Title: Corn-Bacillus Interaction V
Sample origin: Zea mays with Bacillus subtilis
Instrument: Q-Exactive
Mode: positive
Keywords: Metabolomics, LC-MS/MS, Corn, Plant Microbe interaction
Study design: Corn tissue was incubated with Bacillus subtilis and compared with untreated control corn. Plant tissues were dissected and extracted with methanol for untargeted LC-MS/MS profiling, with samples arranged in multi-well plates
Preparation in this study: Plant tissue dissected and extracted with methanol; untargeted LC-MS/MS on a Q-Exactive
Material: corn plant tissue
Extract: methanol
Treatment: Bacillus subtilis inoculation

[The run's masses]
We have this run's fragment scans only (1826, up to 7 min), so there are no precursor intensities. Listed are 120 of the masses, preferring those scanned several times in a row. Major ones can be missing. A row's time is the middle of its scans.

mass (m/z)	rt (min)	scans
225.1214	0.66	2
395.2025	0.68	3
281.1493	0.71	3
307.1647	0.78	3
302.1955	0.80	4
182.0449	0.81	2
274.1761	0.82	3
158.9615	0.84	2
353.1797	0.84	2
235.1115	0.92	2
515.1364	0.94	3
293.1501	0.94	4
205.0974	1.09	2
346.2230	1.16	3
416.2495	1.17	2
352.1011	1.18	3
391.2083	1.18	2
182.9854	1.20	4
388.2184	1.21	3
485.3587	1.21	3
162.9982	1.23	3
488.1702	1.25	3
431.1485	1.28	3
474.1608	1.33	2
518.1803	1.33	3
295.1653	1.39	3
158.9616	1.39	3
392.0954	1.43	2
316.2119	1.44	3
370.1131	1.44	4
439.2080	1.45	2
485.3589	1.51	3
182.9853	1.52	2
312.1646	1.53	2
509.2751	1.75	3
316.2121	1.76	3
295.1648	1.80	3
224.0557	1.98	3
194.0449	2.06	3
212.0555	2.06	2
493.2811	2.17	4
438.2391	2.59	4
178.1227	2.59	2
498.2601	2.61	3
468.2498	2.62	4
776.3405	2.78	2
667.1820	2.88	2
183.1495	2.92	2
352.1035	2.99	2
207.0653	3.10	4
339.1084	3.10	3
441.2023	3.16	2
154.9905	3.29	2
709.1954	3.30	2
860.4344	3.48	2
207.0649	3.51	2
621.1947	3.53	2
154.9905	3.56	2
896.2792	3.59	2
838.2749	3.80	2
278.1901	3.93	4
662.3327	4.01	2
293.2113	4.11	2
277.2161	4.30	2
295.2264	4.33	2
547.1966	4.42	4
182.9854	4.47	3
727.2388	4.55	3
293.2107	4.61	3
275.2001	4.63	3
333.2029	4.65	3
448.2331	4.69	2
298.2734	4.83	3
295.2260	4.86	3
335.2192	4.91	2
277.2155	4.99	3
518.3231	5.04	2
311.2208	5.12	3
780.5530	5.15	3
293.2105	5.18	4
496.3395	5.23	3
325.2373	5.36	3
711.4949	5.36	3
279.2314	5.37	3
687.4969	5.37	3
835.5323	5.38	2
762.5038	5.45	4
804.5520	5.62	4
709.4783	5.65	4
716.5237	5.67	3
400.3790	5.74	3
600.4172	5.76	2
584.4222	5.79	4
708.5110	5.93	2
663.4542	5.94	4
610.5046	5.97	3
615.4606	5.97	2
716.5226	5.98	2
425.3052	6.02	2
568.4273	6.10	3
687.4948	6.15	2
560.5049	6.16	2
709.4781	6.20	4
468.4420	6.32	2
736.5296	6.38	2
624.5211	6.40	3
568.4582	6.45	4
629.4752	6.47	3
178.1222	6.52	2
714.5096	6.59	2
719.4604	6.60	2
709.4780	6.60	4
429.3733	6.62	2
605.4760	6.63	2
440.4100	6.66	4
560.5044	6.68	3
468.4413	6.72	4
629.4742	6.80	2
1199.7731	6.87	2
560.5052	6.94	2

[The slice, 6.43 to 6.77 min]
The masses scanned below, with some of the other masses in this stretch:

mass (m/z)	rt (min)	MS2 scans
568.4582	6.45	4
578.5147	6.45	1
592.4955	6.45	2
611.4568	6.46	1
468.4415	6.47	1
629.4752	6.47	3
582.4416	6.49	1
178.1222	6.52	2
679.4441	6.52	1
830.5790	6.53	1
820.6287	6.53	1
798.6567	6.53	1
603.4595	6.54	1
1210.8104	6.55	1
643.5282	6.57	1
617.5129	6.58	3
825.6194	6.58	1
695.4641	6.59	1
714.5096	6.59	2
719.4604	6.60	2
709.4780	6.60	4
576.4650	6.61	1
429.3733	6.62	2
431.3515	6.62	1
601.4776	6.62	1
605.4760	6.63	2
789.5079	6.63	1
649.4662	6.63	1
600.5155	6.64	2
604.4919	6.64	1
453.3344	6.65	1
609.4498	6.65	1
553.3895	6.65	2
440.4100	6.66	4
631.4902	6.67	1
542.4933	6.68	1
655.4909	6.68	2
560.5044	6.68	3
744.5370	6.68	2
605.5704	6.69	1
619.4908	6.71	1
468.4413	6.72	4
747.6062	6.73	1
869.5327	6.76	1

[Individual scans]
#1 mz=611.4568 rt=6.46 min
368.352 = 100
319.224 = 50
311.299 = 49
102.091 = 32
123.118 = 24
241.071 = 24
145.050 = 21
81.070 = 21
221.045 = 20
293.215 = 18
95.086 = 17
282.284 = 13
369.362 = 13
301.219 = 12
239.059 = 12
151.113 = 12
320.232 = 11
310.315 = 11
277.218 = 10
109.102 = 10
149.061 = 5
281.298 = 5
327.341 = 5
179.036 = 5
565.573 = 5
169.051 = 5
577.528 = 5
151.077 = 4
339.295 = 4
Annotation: Fragments with one fitting formula: 109.102 C8H13+, 95.086 C7H11+, 81.070 C6H9+. Formula: undetermined. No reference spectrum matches.

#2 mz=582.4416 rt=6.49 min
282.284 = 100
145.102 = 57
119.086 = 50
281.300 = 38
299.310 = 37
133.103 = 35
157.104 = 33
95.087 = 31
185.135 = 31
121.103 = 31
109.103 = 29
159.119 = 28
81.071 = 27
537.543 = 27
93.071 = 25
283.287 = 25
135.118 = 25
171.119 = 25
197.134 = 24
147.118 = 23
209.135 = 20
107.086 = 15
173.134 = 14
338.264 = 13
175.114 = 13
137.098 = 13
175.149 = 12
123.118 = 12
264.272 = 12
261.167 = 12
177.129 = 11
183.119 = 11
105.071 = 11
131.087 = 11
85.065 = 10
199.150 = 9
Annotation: Fragments with one fitting formula: 145.102 C11H13+, 123.118 C9H15+, 119.086 C9H11+, 107.086 C8H11+, 105.071 C8H9+, 93.071 C7H9+, 85.065 C5H9O+, 81.071 C6H9+. Formula: undetermined. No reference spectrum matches.

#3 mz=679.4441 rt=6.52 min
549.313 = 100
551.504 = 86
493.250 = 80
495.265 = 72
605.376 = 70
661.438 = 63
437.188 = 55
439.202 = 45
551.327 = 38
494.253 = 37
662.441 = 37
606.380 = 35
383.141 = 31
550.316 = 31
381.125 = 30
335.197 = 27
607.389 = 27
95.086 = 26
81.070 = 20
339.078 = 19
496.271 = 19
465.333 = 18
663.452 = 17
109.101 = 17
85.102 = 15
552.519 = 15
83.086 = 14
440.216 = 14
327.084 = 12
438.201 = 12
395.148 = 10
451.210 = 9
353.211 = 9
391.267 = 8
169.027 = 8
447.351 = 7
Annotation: Fragments with one fitting formula: 109.101 C8H13+, 95.086 C7H11+, 85.102 C6H13+, 83.086 C6H11+, 81.070 C6H9+. Formula: undetermined. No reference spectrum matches.

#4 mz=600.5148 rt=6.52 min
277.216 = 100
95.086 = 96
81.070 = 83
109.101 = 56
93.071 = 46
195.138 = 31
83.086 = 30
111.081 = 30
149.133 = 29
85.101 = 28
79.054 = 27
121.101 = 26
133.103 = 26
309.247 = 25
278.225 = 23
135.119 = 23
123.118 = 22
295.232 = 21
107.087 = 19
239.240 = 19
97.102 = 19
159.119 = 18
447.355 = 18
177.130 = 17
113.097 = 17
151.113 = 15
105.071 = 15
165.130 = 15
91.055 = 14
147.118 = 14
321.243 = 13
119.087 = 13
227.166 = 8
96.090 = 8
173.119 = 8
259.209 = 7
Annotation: Fragments with one fitting formula: 149.133 C11H17+, 121.101 C9H13+, 111.081 C7H11O+, 109.101 C8H13+, 97.102 C7H13+, 95.086 C7H11+, 93.071 C7H9+, 91.055 C7H7+, 85.101 C6H13+, 83.086 C6H11+, 81.070 C6H9+, 79.054 C6H7+. Formula: undetermined. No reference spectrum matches.

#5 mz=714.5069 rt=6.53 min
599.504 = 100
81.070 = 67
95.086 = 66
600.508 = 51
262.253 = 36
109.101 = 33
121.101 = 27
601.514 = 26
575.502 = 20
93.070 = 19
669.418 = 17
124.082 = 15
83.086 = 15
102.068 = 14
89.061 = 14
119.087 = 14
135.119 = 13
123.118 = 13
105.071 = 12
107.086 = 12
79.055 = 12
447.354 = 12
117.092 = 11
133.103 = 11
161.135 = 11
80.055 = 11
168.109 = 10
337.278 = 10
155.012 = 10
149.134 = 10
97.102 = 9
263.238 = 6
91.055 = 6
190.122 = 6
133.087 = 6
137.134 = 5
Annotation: Ion formula probably C39H73NO8P+.
Peak assignments:
79.055 C6H7+
81.070 C6H9+
83.086 C6H11+
91.055 C7H7+
93.070 C7H9+
95.086 C7H11+
97.102 C7H13+
107.086 C8H11+
109.101 C8H13+
121.101 C9H13+
190.122 C12H16NO+
262.253 C18H32N+
263.238 C18H31O+
337.278 C24H35N+•
575.502 C37H67O4+

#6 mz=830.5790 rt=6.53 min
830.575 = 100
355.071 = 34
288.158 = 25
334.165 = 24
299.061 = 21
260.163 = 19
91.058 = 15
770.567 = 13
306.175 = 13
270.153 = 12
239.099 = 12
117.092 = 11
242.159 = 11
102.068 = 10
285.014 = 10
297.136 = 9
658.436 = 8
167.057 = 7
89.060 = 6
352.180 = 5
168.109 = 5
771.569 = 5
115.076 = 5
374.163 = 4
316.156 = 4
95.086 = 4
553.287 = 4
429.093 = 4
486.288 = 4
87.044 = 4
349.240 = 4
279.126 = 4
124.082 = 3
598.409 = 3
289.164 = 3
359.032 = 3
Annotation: Fragments with one fitting formula: 115.076 C6H11O2+, 95.086 C7H11+, 89.060 C4H9O2+, 87.044 C4H7O2+. Often a marker: 89.060 (polyethylene glycol unit); isomers are possible. Formula: undetermined. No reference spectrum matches.

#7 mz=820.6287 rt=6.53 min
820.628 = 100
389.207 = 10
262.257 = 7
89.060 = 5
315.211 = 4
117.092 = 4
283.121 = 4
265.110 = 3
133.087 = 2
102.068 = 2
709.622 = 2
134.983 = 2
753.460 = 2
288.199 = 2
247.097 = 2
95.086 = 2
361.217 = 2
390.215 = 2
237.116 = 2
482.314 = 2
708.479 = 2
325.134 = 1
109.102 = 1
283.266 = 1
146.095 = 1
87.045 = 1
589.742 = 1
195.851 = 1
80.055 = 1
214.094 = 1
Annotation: Likely the lipid HexCer 40:2;O3 (C46H87NO9, [M+Na]+). This ion alone may not settle the call.
Peak assignments:
87.045 C4H7O2+
95.086 C7H11+
109.102 C8H13+
146.095 C8H13NNa+
237.116 C16H15NO+•
247.097 C14H15O4+
265.110 C17H15NO2+•
283.121 C17H17NO3+•
315.211 C24H27+
361.217 C25H29O2+
482.314 C26H44NO7+
820.628 C46H87NNaO9+ (precursor)

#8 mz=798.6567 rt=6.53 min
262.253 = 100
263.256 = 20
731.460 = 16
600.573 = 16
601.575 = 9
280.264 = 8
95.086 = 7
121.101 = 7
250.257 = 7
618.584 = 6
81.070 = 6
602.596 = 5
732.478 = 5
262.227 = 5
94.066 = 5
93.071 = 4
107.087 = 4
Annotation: Fragments with one fitting formula: 121.101 C9H13+, 95.086 C7H11+, 81.070 C6H9+. Formula: undetermined. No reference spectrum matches.

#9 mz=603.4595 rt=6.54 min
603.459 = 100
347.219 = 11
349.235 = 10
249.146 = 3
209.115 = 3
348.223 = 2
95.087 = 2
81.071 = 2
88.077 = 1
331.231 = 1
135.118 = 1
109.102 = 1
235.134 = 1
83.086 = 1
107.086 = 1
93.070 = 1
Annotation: Fragments with one fitting formula: 107.086 C8H11+, 93.070 C7H9+, 88.077 C4H10NO+, 83.086 C6H11+. Formula: undetermined. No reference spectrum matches.

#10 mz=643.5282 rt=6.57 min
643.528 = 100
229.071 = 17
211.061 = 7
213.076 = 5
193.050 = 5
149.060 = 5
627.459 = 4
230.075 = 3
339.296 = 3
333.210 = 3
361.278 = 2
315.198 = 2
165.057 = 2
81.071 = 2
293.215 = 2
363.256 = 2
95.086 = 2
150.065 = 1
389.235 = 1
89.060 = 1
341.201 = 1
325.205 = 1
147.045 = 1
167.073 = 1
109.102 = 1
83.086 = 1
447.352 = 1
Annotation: Fragments with one fitting formula: 95.086 C7H11+, 89.060 C4H9O2+, 81.071 C6H9+. Formula: undetermined. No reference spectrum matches.

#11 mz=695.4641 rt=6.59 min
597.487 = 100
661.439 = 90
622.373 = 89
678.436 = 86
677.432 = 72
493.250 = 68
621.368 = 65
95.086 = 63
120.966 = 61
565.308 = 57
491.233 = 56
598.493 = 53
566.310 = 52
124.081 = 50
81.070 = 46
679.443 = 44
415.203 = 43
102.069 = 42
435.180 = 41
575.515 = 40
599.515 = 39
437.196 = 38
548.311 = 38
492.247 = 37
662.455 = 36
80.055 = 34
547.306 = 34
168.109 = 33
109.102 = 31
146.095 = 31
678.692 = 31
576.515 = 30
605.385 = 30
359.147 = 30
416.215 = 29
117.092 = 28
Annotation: Ion formula probably C37H69NaO8P+. A better scan would help confirm this. Much of the strong signal is not assigned to this ion.

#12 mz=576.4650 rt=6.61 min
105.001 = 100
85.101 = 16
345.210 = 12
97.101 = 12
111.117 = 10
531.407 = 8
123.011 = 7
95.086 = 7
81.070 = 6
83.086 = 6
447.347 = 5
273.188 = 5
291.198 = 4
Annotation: Ion C32H66NO5S+, likely [M+NH4]+ of C32H62O5S; structure open. Class: Carboxylic acids and derivatives.
Possible structures for C32H62O5S [M+NH4]+ (probability):
0.19 CCCCCCCCCCCCCCOC(=O)CCS(=O)CCC(=O)OCCCCCCCCCCCC (in silico)
0.81 something else
Peak assignments:
81.070 C6H9+
83.086 C6H11+
85.101 C6H13+
95.086 C7H11+
97.101 C7H13+
105.001 C3H5O2S+
111.117 C8H15+
123.011 C3H7O3S+
273.188 C15H29O2S+
291.198 C15H31O3S+
531.407 C30H59O5S+ loss of C2H7N

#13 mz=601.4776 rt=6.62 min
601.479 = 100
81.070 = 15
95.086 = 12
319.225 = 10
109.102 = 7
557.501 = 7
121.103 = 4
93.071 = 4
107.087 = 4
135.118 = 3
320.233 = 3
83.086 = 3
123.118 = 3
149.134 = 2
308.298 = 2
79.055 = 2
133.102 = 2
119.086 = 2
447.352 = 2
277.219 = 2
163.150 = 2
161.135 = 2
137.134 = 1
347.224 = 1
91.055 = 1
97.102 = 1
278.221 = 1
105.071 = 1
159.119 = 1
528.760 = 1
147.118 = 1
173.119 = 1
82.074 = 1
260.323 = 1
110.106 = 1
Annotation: Ion formula probably C36H66NaO5+.
Peak assignments:
79.055 C6H7+
81.070 C6H9+
83.086 C6H11+
91.055 C7H7+
93.071 C7H9+
95.086 C7H11+
97.102 C7H13+
105.071 C8H9+
107.087 C8H11+
119.086 C9H11+
123.118 C9H15+
133.102 C10H13+
149.134 C11H17+
319.225 C18H32NaO3+
601.479 C36H66NaO5+ (precursor)

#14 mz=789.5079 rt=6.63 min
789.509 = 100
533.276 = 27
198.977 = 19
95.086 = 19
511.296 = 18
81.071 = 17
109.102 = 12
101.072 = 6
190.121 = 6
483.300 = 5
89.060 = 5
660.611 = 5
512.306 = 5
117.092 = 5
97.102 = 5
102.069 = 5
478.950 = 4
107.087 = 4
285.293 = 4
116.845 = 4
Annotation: Ion formula probably C43H74NaO11+.

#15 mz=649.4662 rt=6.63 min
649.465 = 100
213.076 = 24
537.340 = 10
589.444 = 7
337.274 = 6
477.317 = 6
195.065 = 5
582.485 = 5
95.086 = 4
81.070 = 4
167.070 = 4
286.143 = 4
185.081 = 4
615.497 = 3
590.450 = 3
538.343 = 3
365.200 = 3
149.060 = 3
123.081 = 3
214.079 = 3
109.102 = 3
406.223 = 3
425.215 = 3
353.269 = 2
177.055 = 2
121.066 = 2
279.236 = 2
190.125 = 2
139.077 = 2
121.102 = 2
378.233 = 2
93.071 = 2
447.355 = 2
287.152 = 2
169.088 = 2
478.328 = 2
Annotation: Ion C36H66NaO8+, likely [M+Na]+ of C36H66O8; structure open. Class: Carboxylic acids and derivatives. A better scan would help confirm this.
Peak assignments:
81.070 C6H9+
93.071 C7H9+
95.086 C7H11+
109.102 C8H13+
123.081 C8H11O+
149.060 C9H9O2+
167.070 C9H11O3+
177.055 C10H9O3+
185.081 C9H13O4+
195.065 C10H11O4+
213.076 C10H13O5+
337.274 C21H37O3+
353.269 C21H37O4+
425.215 C20H34NaO8+
477.317 C26H46NaO6+
537.340 C28H50NaO8+
589.444 C34H62NaO6+ loss of C2H4O2
649.465 C36H66NaO8+ (precursor)

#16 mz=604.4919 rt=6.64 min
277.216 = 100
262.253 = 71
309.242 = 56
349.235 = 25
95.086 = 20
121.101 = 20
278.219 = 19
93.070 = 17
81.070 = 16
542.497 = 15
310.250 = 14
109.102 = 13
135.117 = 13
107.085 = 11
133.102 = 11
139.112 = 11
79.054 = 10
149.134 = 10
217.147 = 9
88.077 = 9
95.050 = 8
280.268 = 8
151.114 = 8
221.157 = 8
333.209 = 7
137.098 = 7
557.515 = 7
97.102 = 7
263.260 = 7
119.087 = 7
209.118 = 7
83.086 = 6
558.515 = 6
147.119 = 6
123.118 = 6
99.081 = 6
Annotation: Ion formula probably C37H66NO5+.
Peak assignments:
79.054 C6H7+
81.070 C6H9+
83.086 C6H11+
93.070 C7H9+
95.050 C6H7O+
95.086 C7H11+
97.102 C7H13+
99.081 C6H11O+
107.085 C8H11+
119.087 C9H11+
121.101 C9H13+
133.102 C10H13+
135.117 C10H15+
139.112 C9H15O+
149.134 C11H17+
209.118 C12H17O3+
262.253 C18H32N+
277.216 C18H29O2+
309.242 C19H33O3+

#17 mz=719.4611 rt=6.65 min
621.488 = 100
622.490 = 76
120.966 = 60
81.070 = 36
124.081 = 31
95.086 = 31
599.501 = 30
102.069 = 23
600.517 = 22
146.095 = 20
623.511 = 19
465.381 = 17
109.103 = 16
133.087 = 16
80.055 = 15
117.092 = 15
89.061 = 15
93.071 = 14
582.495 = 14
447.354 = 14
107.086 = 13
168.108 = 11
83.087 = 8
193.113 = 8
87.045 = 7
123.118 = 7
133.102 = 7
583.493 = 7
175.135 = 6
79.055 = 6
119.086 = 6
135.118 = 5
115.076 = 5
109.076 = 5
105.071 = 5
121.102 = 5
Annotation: Likely the lipid PA 36:4 (C39H69O8P, [M+Na]+). This ion alone may not settle the call.
Peak assignments:
79.055 C6H7+
81.070 C6H9+
83.087 C6H11+
87.045 C4H7O2+
93.071 C7H9+
95.086 C7H11+
105.071 C8H9+
107.086 C8H11+
115.076 C6H11O2+
119.086 C9H11+
123.118 C9H15+
135.118 C10H15+
582.495 C37H67NaO3+•
599.501 C37H68NaO4+
621.488 C39H66NaO4+ loss of H3PO4
622.490 C39H67NaO4+•

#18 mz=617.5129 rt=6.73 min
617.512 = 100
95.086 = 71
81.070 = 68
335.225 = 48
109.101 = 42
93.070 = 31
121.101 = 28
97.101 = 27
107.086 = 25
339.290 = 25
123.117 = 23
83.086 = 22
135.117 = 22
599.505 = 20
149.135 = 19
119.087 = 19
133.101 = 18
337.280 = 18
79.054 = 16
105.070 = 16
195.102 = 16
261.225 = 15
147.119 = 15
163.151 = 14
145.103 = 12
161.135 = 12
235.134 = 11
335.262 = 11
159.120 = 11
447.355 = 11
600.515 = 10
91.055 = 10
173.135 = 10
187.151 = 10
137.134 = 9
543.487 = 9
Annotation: Ion formula probably C39H69O5+.
Peak assignments:
79.054 C6H7+
81.070 C6H9+
83.086 C6H11+
91.055 C7H7+
93.070 C7H9+
95.086 C7H11+
97.101 C7H13+
105.070 C8H9+
107.086 C8H11+
109.101 C8H13+
121.101 C9H13+
123.117 C9H15+
133.101 C10H13+
135.117 C10H15+
195.102 C11H15O3+
235.134 C14H19O3+
339.290 C21H39O3+
599.505 C39H67O4+ loss of H2O
617.512 C39H69O5+ (precursor)

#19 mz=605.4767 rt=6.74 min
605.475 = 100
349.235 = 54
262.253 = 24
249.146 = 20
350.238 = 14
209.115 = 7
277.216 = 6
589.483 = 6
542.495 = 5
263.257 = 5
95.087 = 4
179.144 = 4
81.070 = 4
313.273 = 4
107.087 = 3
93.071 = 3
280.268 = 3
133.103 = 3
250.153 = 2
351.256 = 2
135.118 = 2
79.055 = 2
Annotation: Ion formula probably C35H66NaO6+. A better scan would help confirm this.
Peak assignments:
79.055 C6H7+
81.070 C6H9+
93.071 C7H9+
95.087 C7H11+
179.144 C12H19O+
209.115 C10H18NaO3+
249.146 C13H22NaO3+
277.216 C18H29O2+
313.273 C19H37O3+
349.235 C19H34NaO4+
605.475 C35H66NaO6+ (precursor)

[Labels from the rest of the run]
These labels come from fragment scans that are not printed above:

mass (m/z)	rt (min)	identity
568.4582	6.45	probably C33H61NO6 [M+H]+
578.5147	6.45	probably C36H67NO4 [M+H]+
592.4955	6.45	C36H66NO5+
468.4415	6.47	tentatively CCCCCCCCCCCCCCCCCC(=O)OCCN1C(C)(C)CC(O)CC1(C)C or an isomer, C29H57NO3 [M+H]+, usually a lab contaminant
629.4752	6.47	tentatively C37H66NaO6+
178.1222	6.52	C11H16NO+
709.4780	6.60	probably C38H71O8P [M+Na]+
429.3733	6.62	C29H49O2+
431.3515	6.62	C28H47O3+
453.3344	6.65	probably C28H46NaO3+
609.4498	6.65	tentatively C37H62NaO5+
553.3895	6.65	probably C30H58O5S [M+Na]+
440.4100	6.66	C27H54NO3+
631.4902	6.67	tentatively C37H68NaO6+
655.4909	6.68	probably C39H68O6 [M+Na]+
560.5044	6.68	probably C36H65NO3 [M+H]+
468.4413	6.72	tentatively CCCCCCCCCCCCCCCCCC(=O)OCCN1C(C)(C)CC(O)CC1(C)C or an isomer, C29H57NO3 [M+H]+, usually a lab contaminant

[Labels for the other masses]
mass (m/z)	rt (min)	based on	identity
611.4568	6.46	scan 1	unknown
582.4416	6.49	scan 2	unknown
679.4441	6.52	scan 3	unknown
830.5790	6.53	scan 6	unknown
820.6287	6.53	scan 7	likely HexCer 40:2;O3, C46H87NO9 [M+Na]+
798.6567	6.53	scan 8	unknown
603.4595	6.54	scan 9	unknown
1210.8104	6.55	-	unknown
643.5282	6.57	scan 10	unknown
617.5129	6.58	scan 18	tentatively C39H69O5+
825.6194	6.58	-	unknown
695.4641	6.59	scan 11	tentatively C37H69NaO8P+ (the spectrum may be mixed)
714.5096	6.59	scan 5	tentatively C39H73NO8P+
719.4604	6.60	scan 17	likely PA 36:4, C39H69O8P [M+Na]+
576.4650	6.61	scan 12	probably C32H62O5S [M+NH4]+
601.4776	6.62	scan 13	tentatively C36H66NaO5+
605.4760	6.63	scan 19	tentatively C35H66NaO6+
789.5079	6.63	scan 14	tentatively C43H74NaO11+
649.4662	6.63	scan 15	probably C36H66O8 [M+Na]+
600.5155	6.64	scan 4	unknown
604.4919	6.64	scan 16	tentatively C37H66NO5+
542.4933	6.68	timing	probably [M+H-H2O]+ of the molecule that gives 560.5044 (C36H65NO3)
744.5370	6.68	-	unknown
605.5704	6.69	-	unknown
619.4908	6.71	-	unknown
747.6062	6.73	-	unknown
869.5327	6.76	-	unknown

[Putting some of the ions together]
- At 6.68 min, 2 masses probably come from one molecule, C36H65NO3: 560.5044 [M+H]+ and 542.4933 [M+H-H2O]+.